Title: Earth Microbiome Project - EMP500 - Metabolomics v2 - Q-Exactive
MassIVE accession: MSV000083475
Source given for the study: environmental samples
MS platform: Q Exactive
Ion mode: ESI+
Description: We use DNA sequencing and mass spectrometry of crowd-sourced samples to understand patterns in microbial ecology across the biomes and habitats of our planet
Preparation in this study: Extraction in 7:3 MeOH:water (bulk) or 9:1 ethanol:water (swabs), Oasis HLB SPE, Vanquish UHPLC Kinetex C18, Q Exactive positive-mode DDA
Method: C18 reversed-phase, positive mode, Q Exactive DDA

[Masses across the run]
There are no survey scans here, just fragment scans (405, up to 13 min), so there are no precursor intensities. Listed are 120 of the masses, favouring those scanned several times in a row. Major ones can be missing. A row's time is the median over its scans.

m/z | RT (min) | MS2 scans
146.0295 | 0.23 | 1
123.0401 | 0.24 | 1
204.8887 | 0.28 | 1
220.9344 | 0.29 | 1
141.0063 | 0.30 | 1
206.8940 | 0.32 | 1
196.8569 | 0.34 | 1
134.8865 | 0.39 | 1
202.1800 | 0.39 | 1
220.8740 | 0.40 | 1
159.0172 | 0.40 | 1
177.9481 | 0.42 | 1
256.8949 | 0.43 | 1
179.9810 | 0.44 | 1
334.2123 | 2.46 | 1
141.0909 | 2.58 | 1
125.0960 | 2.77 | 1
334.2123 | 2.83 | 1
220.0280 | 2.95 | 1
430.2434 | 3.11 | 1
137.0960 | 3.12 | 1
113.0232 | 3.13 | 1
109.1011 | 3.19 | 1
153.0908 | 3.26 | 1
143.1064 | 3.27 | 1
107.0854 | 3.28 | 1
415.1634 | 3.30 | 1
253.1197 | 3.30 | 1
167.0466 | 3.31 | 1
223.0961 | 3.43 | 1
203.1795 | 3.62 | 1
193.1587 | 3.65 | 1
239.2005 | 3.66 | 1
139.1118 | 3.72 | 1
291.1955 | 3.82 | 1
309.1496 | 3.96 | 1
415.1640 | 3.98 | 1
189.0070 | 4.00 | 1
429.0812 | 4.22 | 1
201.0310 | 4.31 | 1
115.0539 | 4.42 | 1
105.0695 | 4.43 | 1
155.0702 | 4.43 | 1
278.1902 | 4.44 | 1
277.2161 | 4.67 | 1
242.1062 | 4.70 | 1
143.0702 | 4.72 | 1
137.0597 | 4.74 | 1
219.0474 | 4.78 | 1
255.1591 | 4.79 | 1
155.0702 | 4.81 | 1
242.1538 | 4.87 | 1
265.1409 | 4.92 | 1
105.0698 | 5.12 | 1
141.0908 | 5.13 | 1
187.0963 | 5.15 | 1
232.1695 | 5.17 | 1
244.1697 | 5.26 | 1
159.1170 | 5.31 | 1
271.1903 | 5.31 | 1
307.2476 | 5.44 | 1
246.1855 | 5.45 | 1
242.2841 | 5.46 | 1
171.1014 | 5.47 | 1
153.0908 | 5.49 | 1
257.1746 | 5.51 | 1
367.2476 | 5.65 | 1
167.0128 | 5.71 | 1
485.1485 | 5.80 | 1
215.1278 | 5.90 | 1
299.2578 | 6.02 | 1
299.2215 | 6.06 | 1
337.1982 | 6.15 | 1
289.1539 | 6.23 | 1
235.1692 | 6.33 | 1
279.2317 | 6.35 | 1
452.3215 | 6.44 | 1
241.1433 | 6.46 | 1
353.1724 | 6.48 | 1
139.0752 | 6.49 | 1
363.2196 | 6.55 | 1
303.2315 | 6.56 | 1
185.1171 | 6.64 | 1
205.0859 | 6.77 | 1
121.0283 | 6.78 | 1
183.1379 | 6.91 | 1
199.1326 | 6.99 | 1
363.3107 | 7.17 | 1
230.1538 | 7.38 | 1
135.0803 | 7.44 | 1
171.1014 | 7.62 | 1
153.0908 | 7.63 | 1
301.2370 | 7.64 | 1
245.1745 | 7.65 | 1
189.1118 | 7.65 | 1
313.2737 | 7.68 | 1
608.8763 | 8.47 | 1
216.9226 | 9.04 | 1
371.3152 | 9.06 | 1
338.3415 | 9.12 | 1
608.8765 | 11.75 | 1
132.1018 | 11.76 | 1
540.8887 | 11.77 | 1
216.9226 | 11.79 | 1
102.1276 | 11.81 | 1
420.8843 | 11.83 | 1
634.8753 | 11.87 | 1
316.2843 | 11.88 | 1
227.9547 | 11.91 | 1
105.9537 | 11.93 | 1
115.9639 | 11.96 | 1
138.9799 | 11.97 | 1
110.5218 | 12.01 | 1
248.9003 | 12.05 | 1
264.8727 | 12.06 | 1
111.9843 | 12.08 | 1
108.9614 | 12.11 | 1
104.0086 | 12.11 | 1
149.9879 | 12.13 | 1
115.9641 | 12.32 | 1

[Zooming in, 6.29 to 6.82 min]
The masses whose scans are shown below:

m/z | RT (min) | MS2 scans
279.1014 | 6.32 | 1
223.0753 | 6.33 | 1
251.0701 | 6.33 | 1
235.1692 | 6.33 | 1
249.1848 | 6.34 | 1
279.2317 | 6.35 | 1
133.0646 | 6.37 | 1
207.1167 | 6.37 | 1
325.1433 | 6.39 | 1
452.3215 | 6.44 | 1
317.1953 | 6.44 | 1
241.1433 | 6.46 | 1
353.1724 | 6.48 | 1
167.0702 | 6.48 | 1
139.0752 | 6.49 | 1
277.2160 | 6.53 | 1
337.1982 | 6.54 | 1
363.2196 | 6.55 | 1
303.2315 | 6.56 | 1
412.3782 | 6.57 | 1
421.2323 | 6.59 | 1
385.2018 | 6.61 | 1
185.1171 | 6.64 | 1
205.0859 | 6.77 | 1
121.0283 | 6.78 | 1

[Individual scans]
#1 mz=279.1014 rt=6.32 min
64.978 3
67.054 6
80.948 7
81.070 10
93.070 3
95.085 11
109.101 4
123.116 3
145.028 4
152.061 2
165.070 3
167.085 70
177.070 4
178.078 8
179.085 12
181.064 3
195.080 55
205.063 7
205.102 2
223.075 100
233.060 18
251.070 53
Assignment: Composition C18H15O3+; not identified further.
Assigned peaks: 67.054 C5H7+; 81.070 C6H9+; 167.085 C13H11+; 177.070 C14H9+; 179.085 C14H11+; 195.080 C14H11O+ (C4H4O2 lost); 223.075 C15H11O2+ (C3H4O lost); 233.060 C16H9O2+ (C2H6O lost); 251.070 C16H11O3+ (C2H4 lost)

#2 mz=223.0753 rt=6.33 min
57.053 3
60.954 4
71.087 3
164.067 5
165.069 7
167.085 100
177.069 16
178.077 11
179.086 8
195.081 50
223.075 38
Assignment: Likely formula C15H10O2 ([M+H]+, ion C15H11O2+).
Structure candidates for C15H10O2 [M+H]+, most likely first: benzalcoumaranone, O=C1Oc2ccccc2C1=Cc1ccccc1: 26%; 3-(phenylmethylene)-1-isobenzofuranone, O=C1OC(=Cc2ccccc2)c2ccccc21: 7%; 3-Phenylcoumarin, O=c1oc2ccccc2cc1-c1ccccc1: 6%; 4-phenylisochromen-1-one, O=c1occ(-c2ccccc2)c2ccccc12: 3%; something else: 58%
Assigned peaks: 165.069 C13H9+ (C2H2O2 lost); 167.085 C13H11+ (C2O2 lost); 177.069 C14H9+ (CH2O2 lost); 178.077 C14H10+•; 179.086 C14H11+ (CO2 lost); 195.081 C14H11O+ (CO lost); 223.075 precursor

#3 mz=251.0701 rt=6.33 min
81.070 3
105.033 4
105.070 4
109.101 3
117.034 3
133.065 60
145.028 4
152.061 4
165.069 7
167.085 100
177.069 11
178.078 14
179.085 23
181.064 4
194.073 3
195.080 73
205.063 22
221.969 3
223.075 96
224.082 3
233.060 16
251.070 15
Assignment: Composition C16H11O3+; not identified further.
Assigned peaks: 105.033 C7H5O+; 165.069 C13H9+ (C3H2O3 lost); 167.085 C13H11+ (C3O3 lost); 177.069 C14H9+ (C2H2O3 lost); 178.078 C14H10+•; 179.085 C14H11+ (C2O3 lost); 181.064 C13H9O+ (C3H2O2 lost); 195.080 C14H11O+ (C2O2 lost); 223.075 C15H11O2+ (CO lost); 233.060 C16H9O2+ (H2O lost); 251.070 precursor

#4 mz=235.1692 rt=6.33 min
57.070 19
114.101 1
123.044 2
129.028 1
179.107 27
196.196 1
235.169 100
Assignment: Likely 3,5-Ditert-butyl-4-hydroxybenzaldehyde, CC(C)(C)c1cc(C=O)cc(C(C)(C)C)c1O (C15H22O2, [M+H]+).
Structure candidates for C15H22O2 [M+H]+, most likely first: 3,5-Ditert-butyl-4-hydroxybenzaldehyde, CC(C)(C)c1cc(C=O)cc(C(C)(C)C)c1O: 88%; 3,5-Di-tert-butylsalicylaldehyde, CC(C)(C)c1cc(C=O)c(O)c(C(C)(C)C)c1: 6%; something else: 6%
Assigned peaks: 57.070 C4H9+ (piece *C(C)(C)C); 123.044 C7H7O2+; 179.107 C11H15O2+ (piece *c1cc(C=O)cc(C(C)(C)C)c1O); 235.169 precursor

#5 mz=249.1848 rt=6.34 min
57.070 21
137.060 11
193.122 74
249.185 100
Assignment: Likely 3',5'-Bis(tert-butyl)-4'-hydroxyacetophenone, CC(=O)c1cc(C(C)(C)C)c(O)c(C(C)(C)C)c1 (C16H24O2, [M+H]+).
Structure candidates for C16H24O2 [M+H]+, most likely first: 3',5'-Bis(tert-butyl)-4'-hydroxyacetophenone, CC(=O)c1cc(C(C)(C)C)c(O)c(C(C)(C)C)c1: 76%; 1-(3,5-ditert-butyl-2-hydroxyphenyl)ethanone, CC(=O)c1cc(C(C)(C)C)cc(C(C)(C)C)c1O: 3%; 7-tert-butyl-2,2,8-trimethyl-3,4-dihydrochromen-6-ol, Cc1c2c(cc(O)c1C(C)(C)C)CCC(C)(C)O2: 3%; something else: 18%
Assigned peaks: 57.070 C4H9+ (piece *C(C)(C)C); 137.060 C8H9O2+; 193.122 C12H17O2+ (piece *c1cc(C(C)=O)cc(C(C)(C)C)c1O); 249.185 precursor

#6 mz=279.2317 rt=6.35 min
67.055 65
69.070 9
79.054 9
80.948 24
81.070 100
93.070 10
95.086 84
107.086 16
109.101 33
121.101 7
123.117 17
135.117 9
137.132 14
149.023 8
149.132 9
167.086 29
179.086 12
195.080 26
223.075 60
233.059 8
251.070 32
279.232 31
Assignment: Composition C18H31O2+; not identified further.
Assigned peaks: 67.055 C5H7+; 69.070 C5H9+; 79.054 C6H7+; 81.070 C6H9+; 93.070 C7H9+; 95.086 C7H11+; 107.086 C8H11+; 109.101 C8H13+; 121.101 C9H13+; 123.117 C9H15+; 135.117 C10H15+; 137.132 C10H17+; 149.132 C11H17+; 279.232 precursor

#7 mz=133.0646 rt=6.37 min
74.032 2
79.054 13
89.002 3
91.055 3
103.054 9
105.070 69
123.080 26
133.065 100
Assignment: Composition C9H9O+; not identified further. Class: Benzene and substituted derivatives.
Assigned peaks: 79.054 C6H7+ (C3H2O lost); 91.055 C7H7+ (C2H2O lost); 103.054 C8H7+ (CH2O lost); 105.070 C8H9+ (CO lost); 133.065 precursor

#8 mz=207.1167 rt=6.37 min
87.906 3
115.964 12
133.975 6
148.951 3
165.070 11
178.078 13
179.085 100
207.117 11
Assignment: Composition C16H15+; not identified further.
Assigned peaks: 165.070 C13H9+ (C3H6 lost); 178.078 C14H10+•; 179.085 C14H11+ (C2H4 lost); 207.117 precursor

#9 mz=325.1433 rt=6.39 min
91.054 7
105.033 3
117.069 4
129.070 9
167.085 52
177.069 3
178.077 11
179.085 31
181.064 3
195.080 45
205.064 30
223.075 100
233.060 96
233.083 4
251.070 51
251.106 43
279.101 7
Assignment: Composition C20H21O4+; not identified further.
Assigned peaks: 91.054 C7H7+; 129.070 C10H9+; 167.085 C13H11+; 178.077 C14H10+•; 179.085 C14H11+; 195.080 C14H11O+; 205.064 C15H9O+; 223.075 C15H11O2+; 251.070 C16H11O3+ (C4H10O lost); 251.106 C17H15O2+ (C3H6O2 lost); 279.101 C18H15O3+ (C2H6O lost)

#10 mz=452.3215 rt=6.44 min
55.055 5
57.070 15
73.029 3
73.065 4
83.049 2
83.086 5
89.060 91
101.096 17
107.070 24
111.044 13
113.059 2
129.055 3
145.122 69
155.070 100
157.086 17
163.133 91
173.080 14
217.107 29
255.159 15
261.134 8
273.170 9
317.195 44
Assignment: Likely Bis[2-(2-butoxyethoxy)ethyl] hexandioate, CCCCOCCOCCOC(=O)CCCCC(=O)OCCOCCOCCCC (C22H42O8, [M+NH4]+).
Structure candidates for C22H42O8 [M+NH4]+, most likely first: Bis[2-(2-butoxyethoxy)ethyl] hexandioate, CCCCOCCOCCOC(=O)CCCCC(=O)OCCOCCOCCCC: 71%; bis[2-(2-butoxyethoxy)ethyl] 2-propylpropanedioate, CCCCOCCOCCOC(=O)C(CCC)C(=O)OCCOCCOCCCC: 3%; something else: 26%
Assigned peaks: 55.055 C4H7+; 57.070 C4H9+ (piece *CCCC); 83.086 C6H11+; 89.060 C4H9O2+; 101.096 C6H13O+ (piece *CCOCCCC); 107.070 C4H11O3+; 111.044 C6H7O2+; 145.122 C8H17O2+ (piece *CCOCCOCCCC); 155.070 C8H11O3+; 157.086 C8H13O3+; 163.133 C8H19O3+ (piece *OCCOCCOCCCC); 173.080 C8H13O4+; 217.107 C10H17O5+

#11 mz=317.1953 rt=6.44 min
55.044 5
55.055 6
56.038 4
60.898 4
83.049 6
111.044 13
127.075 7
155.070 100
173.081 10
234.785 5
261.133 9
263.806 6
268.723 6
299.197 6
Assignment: Ion formula probably C16H29O6+.
Structure candidates for C16H30O7 [M+H-H2O]+, most likely first: 6-[2-[2-(2-butoxyethoxy)ethoxy]ethoxy]-6-oxohexanoic acid, CCCCOCCOCCOCCOC(=O)CCCCC(=O)O: 18%; CCCCOCCOCCOC(=O)CCCCC(=O)OCCO (in silico): 6%; something else: 76%
Assigned peaks: 55.055 C4H7+; 83.049 C5H7O+; 111.044 C6H7O2+; 127.075 C7H11O2+; 155.070 C8H11O3+; 173.081 C8H13O4+; 261.133 C12H21O6+ (C4H8 lost)

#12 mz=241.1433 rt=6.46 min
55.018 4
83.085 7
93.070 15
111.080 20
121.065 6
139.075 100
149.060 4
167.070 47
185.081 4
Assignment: Likely formula C13H20O4 ([M+H]+, ion C13H21O4+).
Assigned peaks: 55.018 C3H3O+; 83.085 C6H11+; 93.070 C7H9+; 111.080 C7H11O+; 121.065 C8H9O+; 139.075 C8H11O2+; 167.070 C9H11O3+ (C4H10O lost); 185.081 C9H13O4+ (C4H8 lost)

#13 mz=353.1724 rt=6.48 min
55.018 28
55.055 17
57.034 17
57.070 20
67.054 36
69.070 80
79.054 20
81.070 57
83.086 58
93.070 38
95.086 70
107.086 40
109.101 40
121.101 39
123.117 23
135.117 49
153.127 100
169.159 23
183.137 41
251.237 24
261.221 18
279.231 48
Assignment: Ion formula probably C20H26NaO4+.
Assigned peaks: 55.018 C3H3O+; 55.055 C4H7+; 57.034 C3H5O+; 57.070 C4H9+; 67.054 C5H7+; 69.070 C5H9+; 79.054 C6H7+; 81.070 C6H9+; 83.086 C6H11+; 93.070 C7H9+; 95.086 C7H11+; 107.086 C8H11+; 109.101 C8H13+; 121.101 C9H13+; 123.117 C9H15+; 135.117 C10H15+; 153.127 C10H17O+; 169.159 C11H21O+; 183.137 C11H19O2+

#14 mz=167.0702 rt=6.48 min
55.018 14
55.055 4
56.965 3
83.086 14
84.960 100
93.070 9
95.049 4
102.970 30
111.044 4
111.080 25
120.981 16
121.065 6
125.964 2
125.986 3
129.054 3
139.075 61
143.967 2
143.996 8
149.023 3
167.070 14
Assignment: Composition C9H11O3+; not identified further. Much of the strong signal is not assigned to this ion.

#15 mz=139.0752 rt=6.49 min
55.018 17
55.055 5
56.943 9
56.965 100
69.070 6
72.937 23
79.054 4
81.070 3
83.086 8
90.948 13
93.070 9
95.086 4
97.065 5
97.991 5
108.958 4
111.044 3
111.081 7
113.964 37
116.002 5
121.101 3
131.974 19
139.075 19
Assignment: Ion formula probably C8H11O2+. Much of the strong signal is not assigned to this ion.

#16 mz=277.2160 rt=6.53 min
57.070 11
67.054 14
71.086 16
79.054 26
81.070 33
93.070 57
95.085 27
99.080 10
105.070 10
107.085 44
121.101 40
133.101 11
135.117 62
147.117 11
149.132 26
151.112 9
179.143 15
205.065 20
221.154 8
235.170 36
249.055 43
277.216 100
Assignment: Composition C18H29O2+; not identified further.
Assigned peaks: 57.070 C4H9+; 67.054 C5H7+; 71.086 C5H11+; 79.054 C6H7+; 81.070 C6H9+; 93.070 C7H9+; 95.085 C7H11+; 99.080 C6H11O+; 105.070 C8H9+; 107.085 C8H11+; 121.101 C9H13+; 133.101 C10H13+; 135.117 C10H15+; 147.117 C11H15+; 149.132 C11H17+; 151.112 C10H15O+; 179.143 C12H19O+ (C6H10O lost); 221.154 C14H21O2+ (C4H8 lost); 235.170 C15H23O2+ (C3H6 lost); 277.216 precursor

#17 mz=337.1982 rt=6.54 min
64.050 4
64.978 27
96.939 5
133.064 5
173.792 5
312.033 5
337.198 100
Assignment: Ion formula probably C17H30NaO5+. Another ion of the same compound would help confirm this.

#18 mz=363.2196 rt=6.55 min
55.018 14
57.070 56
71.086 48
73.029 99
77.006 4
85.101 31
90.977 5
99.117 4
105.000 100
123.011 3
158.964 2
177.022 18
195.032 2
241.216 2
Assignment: Ion formula probably C18H35O5S+.
Structure candidates for C18H34O5S [M+H]+, most likely first: CCCCCCCCCCCCOC(=O)CCS(=O)CCC(=O)O (in silico): 17%; something else: 83%
Assigned peaks: 55.018 C3H3O+; 57.070 C4H9+; 71.086 C5H11+; 73.029 C3H5O2+; 85.101 C6H13+; 99.117 C7H15+; 105.000 C3H5O2S+; 177.022 C6H9O4S+

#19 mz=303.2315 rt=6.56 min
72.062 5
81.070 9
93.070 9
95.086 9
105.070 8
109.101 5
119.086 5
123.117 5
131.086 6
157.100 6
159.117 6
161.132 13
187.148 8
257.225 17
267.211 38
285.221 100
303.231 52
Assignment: Composition C20H31O2+; not identified further. Class: Prenol lipids.
Assigned peaks: 81.070 C6H9+; 93.070 C7H9+; 95.086 C7H11+; 105.070 C8H9+; 109.101 C8H13+; 119.086 C9H11+; 123.117 C9H15+; 131.086 C10H11+; 159.117 C12H15+; 161.132 C12H17+; 187.148 C14H19+; 257.225 C19H29+ (CH2O2 lost); 267.211 C20H27+ (2 H2O lost); 285.221 C20H29O+ (H2O lost); 303.231 precursor

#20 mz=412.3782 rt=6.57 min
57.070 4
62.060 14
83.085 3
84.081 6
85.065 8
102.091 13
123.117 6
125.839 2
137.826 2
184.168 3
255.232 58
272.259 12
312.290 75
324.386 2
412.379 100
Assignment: Likely formula C25H49NO3 ([M+H]+, ion C25H50NO3+). Class: Fatty Acyls.
Structure candidates for C25H49NO3 [M+H]+, most likely first: CCCCCCCCCCCCCC(=O)OCCN1C(C)(C)CC(O)CC1(C)C (in silico): 18%; something else: 82%
Assigned peaks: 57.070 C4H9+; 62.060 C2H8NO+; 83.085 C6H11+; 84.081 C5H10N+; 85.065 C5H9O+; 102.091 C5H12NO+; 123.117 C9H15+; 255.232 C16H31O2+; 272.259 C16H34NO2+; 312.290 C19H38NO2+; 412.379 precursor

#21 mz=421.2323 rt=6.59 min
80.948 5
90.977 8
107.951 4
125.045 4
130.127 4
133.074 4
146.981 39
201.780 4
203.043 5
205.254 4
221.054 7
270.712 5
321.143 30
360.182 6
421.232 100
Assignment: Likely Tri(butoxyethyl)phosphate, CCCCOCCOP(=O)(OCCOCCCC)OCCOCCCC (C18H39O7P, [M+Na]+). Class: Organic phosphoric acids and derivatives. A better scan would help confirm this.
Structure candidates for C18H39O7P [M+Na]+, most likely first: Tri(butoxyethyl)phosphate, CCCCOCCOP(=O)(OCCOCCCC)OCCOCCCC: 83%; something else: 17%
Assigned peaks: 146.981 C2H5NaO4P+; 203.043 C6H13NaO4P+; 321.143 C12H27NaO6P+; 421.232 precursor

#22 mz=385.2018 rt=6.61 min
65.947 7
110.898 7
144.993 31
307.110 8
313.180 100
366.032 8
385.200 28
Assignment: Ion formula probably C18H34NaO5S+. A better scan would help confirm this.
Assigned peaks: 144.993 C3H6NaO3S+; 313.180 C15H30NaO3S+ (C3H4O2 lost); 385.200 precursor

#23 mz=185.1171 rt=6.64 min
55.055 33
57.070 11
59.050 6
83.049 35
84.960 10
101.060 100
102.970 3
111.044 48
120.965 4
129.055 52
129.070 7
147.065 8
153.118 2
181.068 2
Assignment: Composition C10H17O3+; not identified further.
Assigned peaks: 55.055 C4H7+; 57.070 C4H9+; 59.050 C3H7O+; 83.049 C5H7O+; 101.060 C5H9O2+ (C5H8O lost); 111.044 C6H7O2+ (C4H10O lost); 129.055 C6H9O3+ (C4H8 lost)

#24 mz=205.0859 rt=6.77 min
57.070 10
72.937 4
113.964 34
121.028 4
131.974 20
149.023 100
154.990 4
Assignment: Likely Monobutyl phthalate, CCCCOC(=O)c1ccccc1C(=O)O (C12H14O4, [M+H-H2O]+). Class: Benzene and substituted derivatives.
Structure candidates for C12H14O4 [M+H-H2O]+, most likely first: Monobutyl phthalate, CCCCOC(=O)c1ccccc1C(=O)O: 74%; something else: 26%
Assigned peaks: 57.070 C4H9+ (piece *CCCC); 149.023 C8H5O3+ (piece *C(=O)c1ccccc1C(=O)O)

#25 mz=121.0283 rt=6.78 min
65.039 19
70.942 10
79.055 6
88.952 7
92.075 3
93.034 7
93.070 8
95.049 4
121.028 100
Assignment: Likely Salicylic acid, O=C(O)c1ccccc1O (C7H6O3, [M+H-H2O]+).

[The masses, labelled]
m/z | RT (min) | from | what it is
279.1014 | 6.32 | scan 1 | C18H15O3+
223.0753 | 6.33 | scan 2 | probably C15H10O2 [M+H]+
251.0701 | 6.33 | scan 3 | C16H11O3+
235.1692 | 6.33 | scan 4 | likely 3,5-Ditert-butyl-4-hydroxybenzaldehyde, C15H22O2 [M+H]+, usually a lab contaminant
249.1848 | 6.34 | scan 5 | likely 3',5'-Bis(tert-butyl)-4'-hydroxyacetophenone, C16H24O2 [M+H]+, usually a lab contaminant
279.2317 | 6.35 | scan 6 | C18H31O2+
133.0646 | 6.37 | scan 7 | C9H9O+
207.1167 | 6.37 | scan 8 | C16H15+
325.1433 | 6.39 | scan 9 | C20H21O4+
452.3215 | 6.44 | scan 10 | likely Bis[2-(2-butoxyethoxy)ethyl] hexandioate, C22H42O8 [M+NH4]+, usually a lab contaminant
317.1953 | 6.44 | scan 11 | tentatively C16H29O6+
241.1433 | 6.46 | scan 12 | probably C13H20O4 [M+H]+
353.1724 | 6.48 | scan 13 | tentatively C20H26NaO4+
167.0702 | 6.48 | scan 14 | probably C9H11O3+ (the spectrum may be mixed)
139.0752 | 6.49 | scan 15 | tentatively C8H11O2+ (the spectrum may be mixed)
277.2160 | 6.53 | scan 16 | C18H29O2+
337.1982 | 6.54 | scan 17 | tentatively C17H30NaO5+
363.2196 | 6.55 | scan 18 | tentatively C18H35O5S+
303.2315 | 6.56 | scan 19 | C20H31O2+
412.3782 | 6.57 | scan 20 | probably C25H49NO3 [M+H]+
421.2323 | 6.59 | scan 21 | likely Tri(butoxyethyl)phosphate, C18H39O7P [M+Na]+, usually a lab contaminant
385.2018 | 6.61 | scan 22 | tentatively C18H34NaO5S+
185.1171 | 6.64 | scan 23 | C10H17O3+
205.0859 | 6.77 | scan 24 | likely Monobutyl phthalate, C12H14O4 [M+H-H2O]+, usually a lab contaminant
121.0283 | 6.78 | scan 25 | likely Salicylic acid, C7H6O3 [M+H-H2O]+